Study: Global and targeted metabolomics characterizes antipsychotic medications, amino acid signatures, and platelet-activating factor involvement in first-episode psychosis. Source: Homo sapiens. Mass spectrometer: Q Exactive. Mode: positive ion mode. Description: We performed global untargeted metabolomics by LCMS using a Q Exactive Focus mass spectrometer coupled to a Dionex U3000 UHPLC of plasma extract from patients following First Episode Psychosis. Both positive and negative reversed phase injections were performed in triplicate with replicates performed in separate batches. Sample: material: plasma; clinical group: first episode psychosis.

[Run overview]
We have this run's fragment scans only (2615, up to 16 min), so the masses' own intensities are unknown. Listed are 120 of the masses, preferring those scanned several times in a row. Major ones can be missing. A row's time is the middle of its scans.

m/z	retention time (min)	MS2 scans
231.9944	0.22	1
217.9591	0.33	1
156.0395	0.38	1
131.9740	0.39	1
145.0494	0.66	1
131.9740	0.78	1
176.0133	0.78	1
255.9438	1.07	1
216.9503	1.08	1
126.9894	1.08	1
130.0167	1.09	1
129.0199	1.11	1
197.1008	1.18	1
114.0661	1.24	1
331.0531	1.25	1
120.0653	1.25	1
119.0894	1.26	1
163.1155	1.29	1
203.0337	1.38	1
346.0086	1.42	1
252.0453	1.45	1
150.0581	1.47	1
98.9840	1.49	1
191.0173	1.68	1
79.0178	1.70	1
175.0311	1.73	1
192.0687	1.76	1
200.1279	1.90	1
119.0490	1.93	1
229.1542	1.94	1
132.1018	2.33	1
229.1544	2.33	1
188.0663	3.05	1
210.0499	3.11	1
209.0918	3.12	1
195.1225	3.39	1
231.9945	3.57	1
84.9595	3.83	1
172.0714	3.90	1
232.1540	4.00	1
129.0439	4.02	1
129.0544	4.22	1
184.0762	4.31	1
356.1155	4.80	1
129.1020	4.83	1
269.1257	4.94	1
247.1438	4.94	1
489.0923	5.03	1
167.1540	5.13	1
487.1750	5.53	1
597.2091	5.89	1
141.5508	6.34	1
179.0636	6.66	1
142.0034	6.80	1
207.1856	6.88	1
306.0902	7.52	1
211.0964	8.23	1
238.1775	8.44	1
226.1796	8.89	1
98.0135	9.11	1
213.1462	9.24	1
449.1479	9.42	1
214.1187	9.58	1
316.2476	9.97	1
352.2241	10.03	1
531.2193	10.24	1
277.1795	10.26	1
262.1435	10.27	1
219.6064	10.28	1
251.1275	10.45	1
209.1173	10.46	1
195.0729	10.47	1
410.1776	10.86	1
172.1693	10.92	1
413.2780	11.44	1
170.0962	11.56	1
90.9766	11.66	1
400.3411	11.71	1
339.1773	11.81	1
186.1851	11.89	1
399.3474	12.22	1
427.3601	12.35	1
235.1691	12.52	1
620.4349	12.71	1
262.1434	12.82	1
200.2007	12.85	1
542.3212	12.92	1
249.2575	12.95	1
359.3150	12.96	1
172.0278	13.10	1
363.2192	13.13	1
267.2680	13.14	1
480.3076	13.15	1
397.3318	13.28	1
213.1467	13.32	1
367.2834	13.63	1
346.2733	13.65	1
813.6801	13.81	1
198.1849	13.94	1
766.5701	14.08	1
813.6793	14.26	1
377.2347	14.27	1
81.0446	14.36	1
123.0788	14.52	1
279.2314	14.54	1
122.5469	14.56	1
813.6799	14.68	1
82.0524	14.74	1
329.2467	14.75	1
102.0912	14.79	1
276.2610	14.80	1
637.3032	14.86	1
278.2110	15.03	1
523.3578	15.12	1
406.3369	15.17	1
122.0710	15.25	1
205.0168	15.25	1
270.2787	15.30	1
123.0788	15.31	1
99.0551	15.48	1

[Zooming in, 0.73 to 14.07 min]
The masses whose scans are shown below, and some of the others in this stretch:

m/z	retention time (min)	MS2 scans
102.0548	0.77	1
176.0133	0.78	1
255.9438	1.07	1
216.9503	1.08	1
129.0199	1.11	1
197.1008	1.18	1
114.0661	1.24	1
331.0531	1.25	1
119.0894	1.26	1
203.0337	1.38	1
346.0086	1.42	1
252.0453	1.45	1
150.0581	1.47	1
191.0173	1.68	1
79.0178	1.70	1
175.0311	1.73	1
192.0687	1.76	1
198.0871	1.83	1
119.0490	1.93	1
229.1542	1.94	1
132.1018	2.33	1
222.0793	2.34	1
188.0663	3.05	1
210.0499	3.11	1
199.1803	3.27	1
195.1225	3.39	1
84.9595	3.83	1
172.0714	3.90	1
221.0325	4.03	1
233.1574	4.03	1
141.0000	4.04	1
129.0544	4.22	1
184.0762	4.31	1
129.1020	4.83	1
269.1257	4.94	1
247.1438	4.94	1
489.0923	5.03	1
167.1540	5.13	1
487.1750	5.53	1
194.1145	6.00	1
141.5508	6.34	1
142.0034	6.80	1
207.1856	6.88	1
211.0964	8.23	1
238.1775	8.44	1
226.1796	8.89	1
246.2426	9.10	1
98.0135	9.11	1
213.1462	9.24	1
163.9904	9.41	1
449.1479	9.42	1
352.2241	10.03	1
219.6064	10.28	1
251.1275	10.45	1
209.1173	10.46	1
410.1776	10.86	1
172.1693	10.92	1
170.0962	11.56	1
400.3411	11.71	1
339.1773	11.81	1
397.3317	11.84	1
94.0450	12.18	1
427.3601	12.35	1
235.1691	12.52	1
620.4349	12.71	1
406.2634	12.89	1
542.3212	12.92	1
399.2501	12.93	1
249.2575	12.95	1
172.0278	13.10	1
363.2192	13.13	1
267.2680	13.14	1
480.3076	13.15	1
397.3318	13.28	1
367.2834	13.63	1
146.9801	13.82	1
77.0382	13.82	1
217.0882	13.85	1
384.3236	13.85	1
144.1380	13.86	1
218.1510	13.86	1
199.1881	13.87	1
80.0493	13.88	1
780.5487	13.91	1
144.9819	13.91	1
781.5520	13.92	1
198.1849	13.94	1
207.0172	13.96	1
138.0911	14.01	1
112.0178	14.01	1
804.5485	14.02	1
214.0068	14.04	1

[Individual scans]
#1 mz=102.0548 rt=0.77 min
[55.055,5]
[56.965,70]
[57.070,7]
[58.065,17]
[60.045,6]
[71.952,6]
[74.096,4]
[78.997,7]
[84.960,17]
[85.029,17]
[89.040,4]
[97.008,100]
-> C4H8NO2+; most likely C4H7NO2 as [M+H]+. No structure assigned. Much of the strong signal is not assigned to this ion.

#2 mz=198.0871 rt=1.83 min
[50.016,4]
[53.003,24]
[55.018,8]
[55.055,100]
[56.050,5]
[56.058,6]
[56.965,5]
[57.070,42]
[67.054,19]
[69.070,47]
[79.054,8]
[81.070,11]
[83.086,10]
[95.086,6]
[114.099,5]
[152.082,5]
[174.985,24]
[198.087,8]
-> Low-mass fragments fit 95.086 C7H11+, 83.086 C6H11+, 81.070 C6H9+, 69.070 C5H9+, 67.054 C5H7+, 57.070 C4H9+, 55.055 C4H7+, 55.018 C3H3O+. No confident formula. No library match.

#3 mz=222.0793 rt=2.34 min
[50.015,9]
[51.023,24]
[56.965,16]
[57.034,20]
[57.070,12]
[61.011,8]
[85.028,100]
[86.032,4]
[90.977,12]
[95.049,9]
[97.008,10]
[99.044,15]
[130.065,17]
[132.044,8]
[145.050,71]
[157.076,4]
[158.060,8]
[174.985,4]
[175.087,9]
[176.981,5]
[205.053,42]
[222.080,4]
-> Ion formula probably C8H16NO4S+.
Assigned peaks: 51.023 = C4H3+; 57.034 = C3H5O+; 57.070 = C4H9+; 61.011 = C2H5S+; 85.028 = C4H5O2+; 95.049 = C6H7O+; 99.044 = C5H7O2+; 132.044 = C8H6NO+; 145.050 = C6H9O4+ (loss of C2H7NS); 205.053 = C8H13O4S+ (loss of NH3); 222.080 = precursor

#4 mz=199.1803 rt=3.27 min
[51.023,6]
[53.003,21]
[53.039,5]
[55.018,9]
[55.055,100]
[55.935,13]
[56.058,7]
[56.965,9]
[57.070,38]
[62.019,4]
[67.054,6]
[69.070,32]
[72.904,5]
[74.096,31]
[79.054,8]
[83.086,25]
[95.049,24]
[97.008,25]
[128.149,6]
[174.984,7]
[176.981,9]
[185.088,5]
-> C11H23N2O+; most likely C11H22N2O as [M+H]+. No structure assigned.
Assigned peaks: 51.023 = C4H3+; 53.003 = C3HO+; 53.039 = C4H5+; 55.018 = C3H3O+; 55.055 = C4H7+; 57.070 = C4H9+; 67.054 = C5H7+; 69.070 = C5H9+; 74.096 = C4H12N+; 79.054 = C6H7+; 83.086 = C6H11+; 95.049 = C6H7O+

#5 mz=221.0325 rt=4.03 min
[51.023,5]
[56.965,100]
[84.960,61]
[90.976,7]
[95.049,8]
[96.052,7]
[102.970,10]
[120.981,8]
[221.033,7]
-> Likely inorganic or metal-containing ion.

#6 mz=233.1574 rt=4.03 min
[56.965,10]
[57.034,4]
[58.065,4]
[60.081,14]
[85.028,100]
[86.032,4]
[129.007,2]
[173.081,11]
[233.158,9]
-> Ion formula C11H22NO4+; adduct and structure open. What was isolated is the M+1 isotope of that ion.

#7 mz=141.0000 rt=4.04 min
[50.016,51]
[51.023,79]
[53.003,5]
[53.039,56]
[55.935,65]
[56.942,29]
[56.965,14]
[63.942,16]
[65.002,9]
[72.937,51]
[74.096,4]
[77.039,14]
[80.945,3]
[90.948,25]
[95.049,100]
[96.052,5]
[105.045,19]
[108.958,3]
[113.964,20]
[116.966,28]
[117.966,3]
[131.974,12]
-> Ion formula C6H5O2S+; adduct and structure open. Much of the strong signal is not assigned to this ion.

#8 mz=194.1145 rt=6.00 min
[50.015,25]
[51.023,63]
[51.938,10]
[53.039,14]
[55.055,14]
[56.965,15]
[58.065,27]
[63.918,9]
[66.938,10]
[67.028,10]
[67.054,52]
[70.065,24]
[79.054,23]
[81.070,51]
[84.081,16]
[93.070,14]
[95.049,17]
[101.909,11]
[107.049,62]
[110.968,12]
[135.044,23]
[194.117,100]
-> Ion formula probably C11H16NO2+.
Assigned peaks: 50.015 = C4H2+•; 51.023 = C4H3+; 53.039 = C4H5+; 55.055 = C4H7+; 58.065 = C3H8N+; 67.054 = C5H7+; 70.065 = C4H8N+; 79.054 = C6H7+; 81.070 = C6H9+; 84.081 = C5H10N+; 93.070 = C7H9+; 95.049 = C6H7O+ (loss of C5H9NO); 107.049 = C7H7O+ (loss of C4H9NO); 135.044 = C8H7O2+ (loss of C3H9N); 194.117 = precursor

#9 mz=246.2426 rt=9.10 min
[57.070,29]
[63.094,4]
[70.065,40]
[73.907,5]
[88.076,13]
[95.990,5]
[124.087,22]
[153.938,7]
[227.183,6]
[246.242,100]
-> Ion formula C14H32NO2+; adduct and structure open. A better scan would help confirm this.
Assigned peaks: 57.070 = C4H9+; 246.242 = precursor

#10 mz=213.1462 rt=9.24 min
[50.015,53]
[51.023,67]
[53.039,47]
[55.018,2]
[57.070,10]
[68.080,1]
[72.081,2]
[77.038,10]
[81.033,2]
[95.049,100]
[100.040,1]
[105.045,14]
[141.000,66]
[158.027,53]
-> Low-mass fragments fit 57.070 C4H9+. No confident formula. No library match.

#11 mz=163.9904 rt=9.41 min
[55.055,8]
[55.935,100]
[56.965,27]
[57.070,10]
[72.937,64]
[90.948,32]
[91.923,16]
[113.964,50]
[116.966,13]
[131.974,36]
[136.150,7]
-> Likely inorganic or metal-containing ion.

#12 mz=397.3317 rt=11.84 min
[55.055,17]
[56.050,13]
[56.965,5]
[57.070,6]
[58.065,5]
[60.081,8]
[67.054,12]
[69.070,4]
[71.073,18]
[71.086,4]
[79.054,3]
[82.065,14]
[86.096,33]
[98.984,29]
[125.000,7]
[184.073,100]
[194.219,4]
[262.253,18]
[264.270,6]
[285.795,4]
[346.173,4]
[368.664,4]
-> Low-mass fragments fit 86.096 C5H12N+, 82.065 C5H8N+, 67.054 C5H7+, 60.081 C3H10N+, 57.070 C4H9+, 56.050 C3H6N+, 55.055 C4H7+. No confident formula. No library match.

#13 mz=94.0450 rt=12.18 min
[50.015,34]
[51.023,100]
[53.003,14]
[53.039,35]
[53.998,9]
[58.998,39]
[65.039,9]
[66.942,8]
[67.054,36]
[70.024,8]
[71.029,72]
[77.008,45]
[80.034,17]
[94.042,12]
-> No confident formula. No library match.

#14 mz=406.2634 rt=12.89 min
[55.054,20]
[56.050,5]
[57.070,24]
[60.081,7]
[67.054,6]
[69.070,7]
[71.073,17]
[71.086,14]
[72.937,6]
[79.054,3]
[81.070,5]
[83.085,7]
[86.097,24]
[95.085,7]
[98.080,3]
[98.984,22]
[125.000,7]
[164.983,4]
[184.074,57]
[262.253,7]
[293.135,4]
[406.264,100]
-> Low-mass fragments fit 95.085 C7H11+, 86.097 C5H12N+, 83.085 C6H11+, 81.070 C6H9+, 79.054 C6H7+, 71.086 C5H11+, 69.070 C5H9+, 67.054 C5H7+, 60.081 C3H10N+, 57.070 C4H9+, 56.050 C3H6N+, 55.054 C4H7+. No confident formula. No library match.

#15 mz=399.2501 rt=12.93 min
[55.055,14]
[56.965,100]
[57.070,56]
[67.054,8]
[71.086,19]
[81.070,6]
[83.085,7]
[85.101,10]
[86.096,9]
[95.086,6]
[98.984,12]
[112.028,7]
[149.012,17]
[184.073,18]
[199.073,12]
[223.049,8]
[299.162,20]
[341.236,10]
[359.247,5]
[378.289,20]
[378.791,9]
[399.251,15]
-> Ion formula probably C18H40O7P+. A better scan would help confirm this.
Assigned peaks: 55.055 = C4H7+; 57.070 = C4H9+; 67.054 = C5H7+; 71.086 = C5H11+; 81.070 = C6H9+; 83.085 = C6H11+; 85.101 = C6H13+; 95.086 = C7H11+; 98.984 = H4O4P+; 199.073 = C6H16O5P+; 299.162 = C12H28O6P+; 399.251 = precursor

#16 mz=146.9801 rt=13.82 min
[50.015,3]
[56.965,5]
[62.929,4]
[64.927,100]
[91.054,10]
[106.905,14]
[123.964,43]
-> Likely inorganic or metal-containing ion.

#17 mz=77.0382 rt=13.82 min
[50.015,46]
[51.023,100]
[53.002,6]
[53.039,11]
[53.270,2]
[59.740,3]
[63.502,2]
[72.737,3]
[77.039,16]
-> Ion formula probably C6H5+.
Assigned peaks: 50.015 = C4H2+•; 51.023 = C4H3+ (loss of C2H2); 77.039 = precursor
Structure candidates for C6H6O [M+H-H2O]+, most likely first: Phenol, Oc1ccccc1 0.39; other 0.61

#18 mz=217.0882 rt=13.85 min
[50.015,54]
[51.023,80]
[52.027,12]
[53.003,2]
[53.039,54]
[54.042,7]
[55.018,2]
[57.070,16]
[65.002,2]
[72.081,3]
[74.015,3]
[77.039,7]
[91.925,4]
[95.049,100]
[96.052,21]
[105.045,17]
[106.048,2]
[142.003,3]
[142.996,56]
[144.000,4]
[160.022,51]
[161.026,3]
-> Low-mass fragments fit 95.049 C6H7O+, 57.070 C4H9+, 53.039 C4H5+, 51.023 C4H3+. No confident formula. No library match.

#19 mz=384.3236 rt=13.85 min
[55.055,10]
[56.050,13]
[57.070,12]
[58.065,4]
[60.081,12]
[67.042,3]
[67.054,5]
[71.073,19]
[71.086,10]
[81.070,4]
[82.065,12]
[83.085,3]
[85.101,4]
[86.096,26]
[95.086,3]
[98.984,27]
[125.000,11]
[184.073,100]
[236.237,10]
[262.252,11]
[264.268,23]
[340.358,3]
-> Low-mass fragments fit 86.096 C5H12N+, 82.065 C5H8N+, 71.086 C5H11+, 67.054 C5H7+, 60.081 C3H10N+, 57.070 C4H9+, 56.050 C3H6N+, 55.055 C4H7+. No confident formula. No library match.

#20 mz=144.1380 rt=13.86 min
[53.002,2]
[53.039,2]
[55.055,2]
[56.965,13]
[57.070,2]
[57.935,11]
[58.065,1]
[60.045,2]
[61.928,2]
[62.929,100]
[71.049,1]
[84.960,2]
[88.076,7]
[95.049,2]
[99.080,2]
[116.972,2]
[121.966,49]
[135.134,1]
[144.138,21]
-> Ion formula C8H18NO+; adduct and structure open. A better scan would help confirm this. Much of the strong signal is not assigned to this ion.

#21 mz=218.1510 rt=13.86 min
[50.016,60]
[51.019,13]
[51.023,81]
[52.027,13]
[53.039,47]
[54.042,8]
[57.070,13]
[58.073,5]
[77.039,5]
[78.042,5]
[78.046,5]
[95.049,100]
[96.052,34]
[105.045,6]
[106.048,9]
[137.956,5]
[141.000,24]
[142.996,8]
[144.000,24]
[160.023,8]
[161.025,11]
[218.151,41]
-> C12H21NNaO+; most likely C12H21NO as [M+Na]+. No structure assigned. This ion alone may not settle the call.
Assigned peaks: 50.016 = C4H2+•; 51.023 = C4H3+; 53.039 = C4H5+; 57.070 = C4H9+; 77.039 = C6H5+; 95.049 = C6H7O+; 218.151 = precursor

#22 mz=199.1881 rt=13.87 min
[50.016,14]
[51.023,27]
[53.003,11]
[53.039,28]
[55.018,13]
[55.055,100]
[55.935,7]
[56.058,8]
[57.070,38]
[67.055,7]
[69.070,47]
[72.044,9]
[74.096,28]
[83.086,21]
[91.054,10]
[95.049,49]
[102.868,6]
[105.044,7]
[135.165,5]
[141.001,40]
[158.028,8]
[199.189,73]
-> C12H24NO+; most likely C12H23NO as [M+H]+. No structure assigned. What was isolated is the M+1 isotope of that ion.

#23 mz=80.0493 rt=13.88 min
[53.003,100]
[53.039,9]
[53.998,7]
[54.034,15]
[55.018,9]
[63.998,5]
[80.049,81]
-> Ion formula C5H6N+; adduct and structure open. A better scan would help confirm this. Much of the strong signal is not assigned to this ion.

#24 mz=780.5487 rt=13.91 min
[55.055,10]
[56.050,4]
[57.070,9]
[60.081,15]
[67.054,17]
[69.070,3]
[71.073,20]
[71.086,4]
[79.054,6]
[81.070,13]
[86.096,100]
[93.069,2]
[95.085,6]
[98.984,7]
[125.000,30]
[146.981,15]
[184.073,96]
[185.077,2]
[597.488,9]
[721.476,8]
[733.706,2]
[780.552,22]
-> Tentatively the lipid PC 36:5 (C44H78NO8P, [M+H]+).
Assigned peaks: 55.055 = C4H7+; 57.070 = C4H9+; 60.081 = C3H10N+; 67.054 = C5H7+; 79.054 = C6H7+; 81.070 = C6H9+; 86.096 = C5H12N+; 95.085 = C7H11+; 98.984 = H4O4P+; 125.000 = C2H6O4P+; 184.073 = C5H15NO4P+; 780.552 = precursor

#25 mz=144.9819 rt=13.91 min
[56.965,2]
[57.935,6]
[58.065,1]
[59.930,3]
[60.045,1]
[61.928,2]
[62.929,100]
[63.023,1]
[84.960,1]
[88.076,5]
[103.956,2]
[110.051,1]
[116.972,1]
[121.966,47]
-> Likely inorganic or metal-containing ion.

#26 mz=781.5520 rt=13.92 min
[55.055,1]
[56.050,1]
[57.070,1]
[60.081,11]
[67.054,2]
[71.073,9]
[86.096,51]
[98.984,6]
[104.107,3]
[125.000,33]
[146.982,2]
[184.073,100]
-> Low-mass fragments fit 86.096 C5H12N+, 60.081 C3H10N+. No confident formula. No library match.

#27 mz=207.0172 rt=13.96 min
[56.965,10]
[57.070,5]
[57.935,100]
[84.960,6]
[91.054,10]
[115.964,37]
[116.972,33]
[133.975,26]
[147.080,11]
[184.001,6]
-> Likely inorganic or metal-containing ion.

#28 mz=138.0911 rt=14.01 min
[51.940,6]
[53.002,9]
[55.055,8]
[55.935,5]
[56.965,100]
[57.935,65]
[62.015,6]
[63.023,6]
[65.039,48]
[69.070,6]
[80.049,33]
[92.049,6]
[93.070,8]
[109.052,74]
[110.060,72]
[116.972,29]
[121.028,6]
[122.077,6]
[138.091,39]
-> Ion formula C8H12NO+; adduct and structure open.
Assigned peaks: 53.002 = C3HO+ (loss of C5H11N); 55.055 = C4H7+ (loss of C4H5NO); 63.023 = C5H3+ (loss of C3H9NO); 65.039 = C5H5+ (loss of C3H7NO); 69.070 = C5H9+ (loss of C3H3NO); 80.049 = C5H6N+ (loss of C3H6O); 92.049 = C6H6N+ (loss of C2H6O); 93.070 = C7H9+ (loss of CH3NO); 109.052 = C6H7NO+•; 110.060 = C6H8NO+ (loss of C2H4); 138.091 = precursor

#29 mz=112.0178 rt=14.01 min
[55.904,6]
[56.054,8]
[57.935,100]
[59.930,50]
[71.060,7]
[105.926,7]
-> Likely inorganic or metal-containing ion.

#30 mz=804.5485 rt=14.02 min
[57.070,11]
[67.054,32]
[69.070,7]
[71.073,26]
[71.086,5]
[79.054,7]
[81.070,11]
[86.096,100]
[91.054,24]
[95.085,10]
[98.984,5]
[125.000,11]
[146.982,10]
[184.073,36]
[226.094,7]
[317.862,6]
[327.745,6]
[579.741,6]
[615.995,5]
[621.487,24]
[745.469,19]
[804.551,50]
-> C46H79NO8P+; most likely C46H78NO8P as [M+H]+. No structure assigned. A better scan would help confirm this.
Assigned peaks: 57.070 = C4H9+; 67.054 = C5H7+; 69.070 = C5H9+; 71.086 = C5H11+; 79.054 = C6H7+; 81.070 = C6H9+; 86.096 = C5H12N+; 91.054 = C7H7+; 95.085 = C7H11+; 98.984 = H4O4P+; 125.000 = C2H6O4P+; 184.073 = C5H15NO4P+; 804.551 = precursor

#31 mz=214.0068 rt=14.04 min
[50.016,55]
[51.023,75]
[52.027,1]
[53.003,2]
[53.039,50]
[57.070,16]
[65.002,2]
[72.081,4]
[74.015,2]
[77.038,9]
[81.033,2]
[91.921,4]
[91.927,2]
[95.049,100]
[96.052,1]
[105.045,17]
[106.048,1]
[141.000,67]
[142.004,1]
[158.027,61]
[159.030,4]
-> No confident formula. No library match.

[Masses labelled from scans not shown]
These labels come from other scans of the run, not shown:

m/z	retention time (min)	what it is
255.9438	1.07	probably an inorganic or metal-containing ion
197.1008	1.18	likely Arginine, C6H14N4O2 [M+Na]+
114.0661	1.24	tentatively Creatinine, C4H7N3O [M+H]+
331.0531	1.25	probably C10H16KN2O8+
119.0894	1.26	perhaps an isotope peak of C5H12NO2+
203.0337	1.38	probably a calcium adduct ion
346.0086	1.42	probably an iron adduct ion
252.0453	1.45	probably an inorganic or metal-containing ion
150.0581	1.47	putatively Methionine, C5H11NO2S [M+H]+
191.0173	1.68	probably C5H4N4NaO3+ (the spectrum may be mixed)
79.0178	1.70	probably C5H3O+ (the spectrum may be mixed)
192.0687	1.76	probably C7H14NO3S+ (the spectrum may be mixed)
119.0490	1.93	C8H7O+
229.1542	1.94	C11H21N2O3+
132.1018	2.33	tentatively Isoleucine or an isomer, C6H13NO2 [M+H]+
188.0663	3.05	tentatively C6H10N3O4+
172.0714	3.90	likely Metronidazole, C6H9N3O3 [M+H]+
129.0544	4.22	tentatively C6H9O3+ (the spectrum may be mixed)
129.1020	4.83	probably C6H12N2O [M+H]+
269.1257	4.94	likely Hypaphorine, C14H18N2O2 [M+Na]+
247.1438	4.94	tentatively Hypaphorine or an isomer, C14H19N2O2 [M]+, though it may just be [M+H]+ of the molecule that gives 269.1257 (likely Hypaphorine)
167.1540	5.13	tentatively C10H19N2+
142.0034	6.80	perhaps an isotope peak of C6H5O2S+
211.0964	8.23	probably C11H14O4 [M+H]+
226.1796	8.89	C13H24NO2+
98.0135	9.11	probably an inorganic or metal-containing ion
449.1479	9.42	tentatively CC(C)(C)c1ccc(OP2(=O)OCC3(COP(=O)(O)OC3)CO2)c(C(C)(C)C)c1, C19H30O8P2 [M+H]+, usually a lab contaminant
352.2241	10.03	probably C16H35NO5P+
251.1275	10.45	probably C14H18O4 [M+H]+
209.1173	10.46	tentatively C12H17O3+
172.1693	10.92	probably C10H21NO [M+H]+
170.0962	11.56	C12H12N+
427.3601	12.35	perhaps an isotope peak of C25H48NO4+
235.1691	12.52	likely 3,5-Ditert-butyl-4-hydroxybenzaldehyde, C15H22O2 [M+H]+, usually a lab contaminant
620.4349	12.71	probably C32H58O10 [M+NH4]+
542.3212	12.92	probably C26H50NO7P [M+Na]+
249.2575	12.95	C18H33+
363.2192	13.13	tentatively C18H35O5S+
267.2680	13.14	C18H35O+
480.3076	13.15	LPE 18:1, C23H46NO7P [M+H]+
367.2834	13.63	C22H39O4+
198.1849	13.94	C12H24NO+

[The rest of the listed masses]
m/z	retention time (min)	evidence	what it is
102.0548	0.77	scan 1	probably C4H7NO2 [M+H]+ (the spectrum may be mixed)
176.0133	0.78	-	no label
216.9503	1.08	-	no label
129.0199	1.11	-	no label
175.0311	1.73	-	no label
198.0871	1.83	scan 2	no label
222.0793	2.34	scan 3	tentatively C8H16NO4S+
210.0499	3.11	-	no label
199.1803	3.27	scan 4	probably C11H22N2O [M+H]+
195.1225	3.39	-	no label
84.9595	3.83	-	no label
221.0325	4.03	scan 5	probably an inorganic or metal-containing ion
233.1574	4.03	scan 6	perhaps an isotope peak of C11H22NO4+
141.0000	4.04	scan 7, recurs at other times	probably C6H5O2S+ (the spectrum may be mixed) (perhaps background, or a peak's tail)
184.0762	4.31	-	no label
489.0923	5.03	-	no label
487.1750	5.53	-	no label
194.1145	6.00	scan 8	tentatively C11H16NO2+
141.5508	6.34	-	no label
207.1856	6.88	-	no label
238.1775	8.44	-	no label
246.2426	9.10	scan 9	probably C14H32NO2+
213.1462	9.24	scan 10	no label
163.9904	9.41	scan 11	probably an inorganic or metal-containing ion
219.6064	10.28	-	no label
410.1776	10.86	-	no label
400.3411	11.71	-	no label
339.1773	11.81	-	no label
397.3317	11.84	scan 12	no label
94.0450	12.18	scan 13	no label
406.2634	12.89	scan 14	no label
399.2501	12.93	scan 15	tentatively C18H40O7P+
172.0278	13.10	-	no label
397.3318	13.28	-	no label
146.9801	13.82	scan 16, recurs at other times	probably an inorganic or metal-containing ion (perhaps background, or a peak's tail)
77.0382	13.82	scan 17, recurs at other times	tentatively C6H5+ (perhaps background, or a peak's tail)
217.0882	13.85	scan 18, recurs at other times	no label (perhaps background, or a peak's tail)
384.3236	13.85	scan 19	no label
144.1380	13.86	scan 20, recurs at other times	probably C8H18NO+ (the spectrum may be mixed) (perhaps background, or a peak's tail)
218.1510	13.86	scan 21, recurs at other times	probably C12H21NO [M+Na]+ (perhaps background, or a peak's tail)
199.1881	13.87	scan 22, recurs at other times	perhaps an isotope peak of C12H24NO+ (perhaps background, or a peak's tail)
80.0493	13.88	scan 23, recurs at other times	probably C5H6N+ (the spectrum may be mixed) (perhaps background, or a peak's tail)
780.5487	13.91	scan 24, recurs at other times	tentatively PC 36:5, C44H78NO8P [M+H]+ (perhaps background, or a peak's tail)
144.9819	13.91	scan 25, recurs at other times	probably an inorganic or metal-containing ion (perhaps background, or a peak's tail)
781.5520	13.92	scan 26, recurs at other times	no label (perhaps background, or a peak's tail)
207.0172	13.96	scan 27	probably an inorganic or metal-containing ion
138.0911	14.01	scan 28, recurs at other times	C8H12NO+ (perhaps background, or a peak's tail)
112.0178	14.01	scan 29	probably an inorganic or metal-containing ion
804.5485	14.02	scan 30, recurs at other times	probably C46H78NO8P [M+H]+ (perhaps background, or a peak's tail)
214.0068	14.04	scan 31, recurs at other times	no label (perhaps background, or a peak's tail)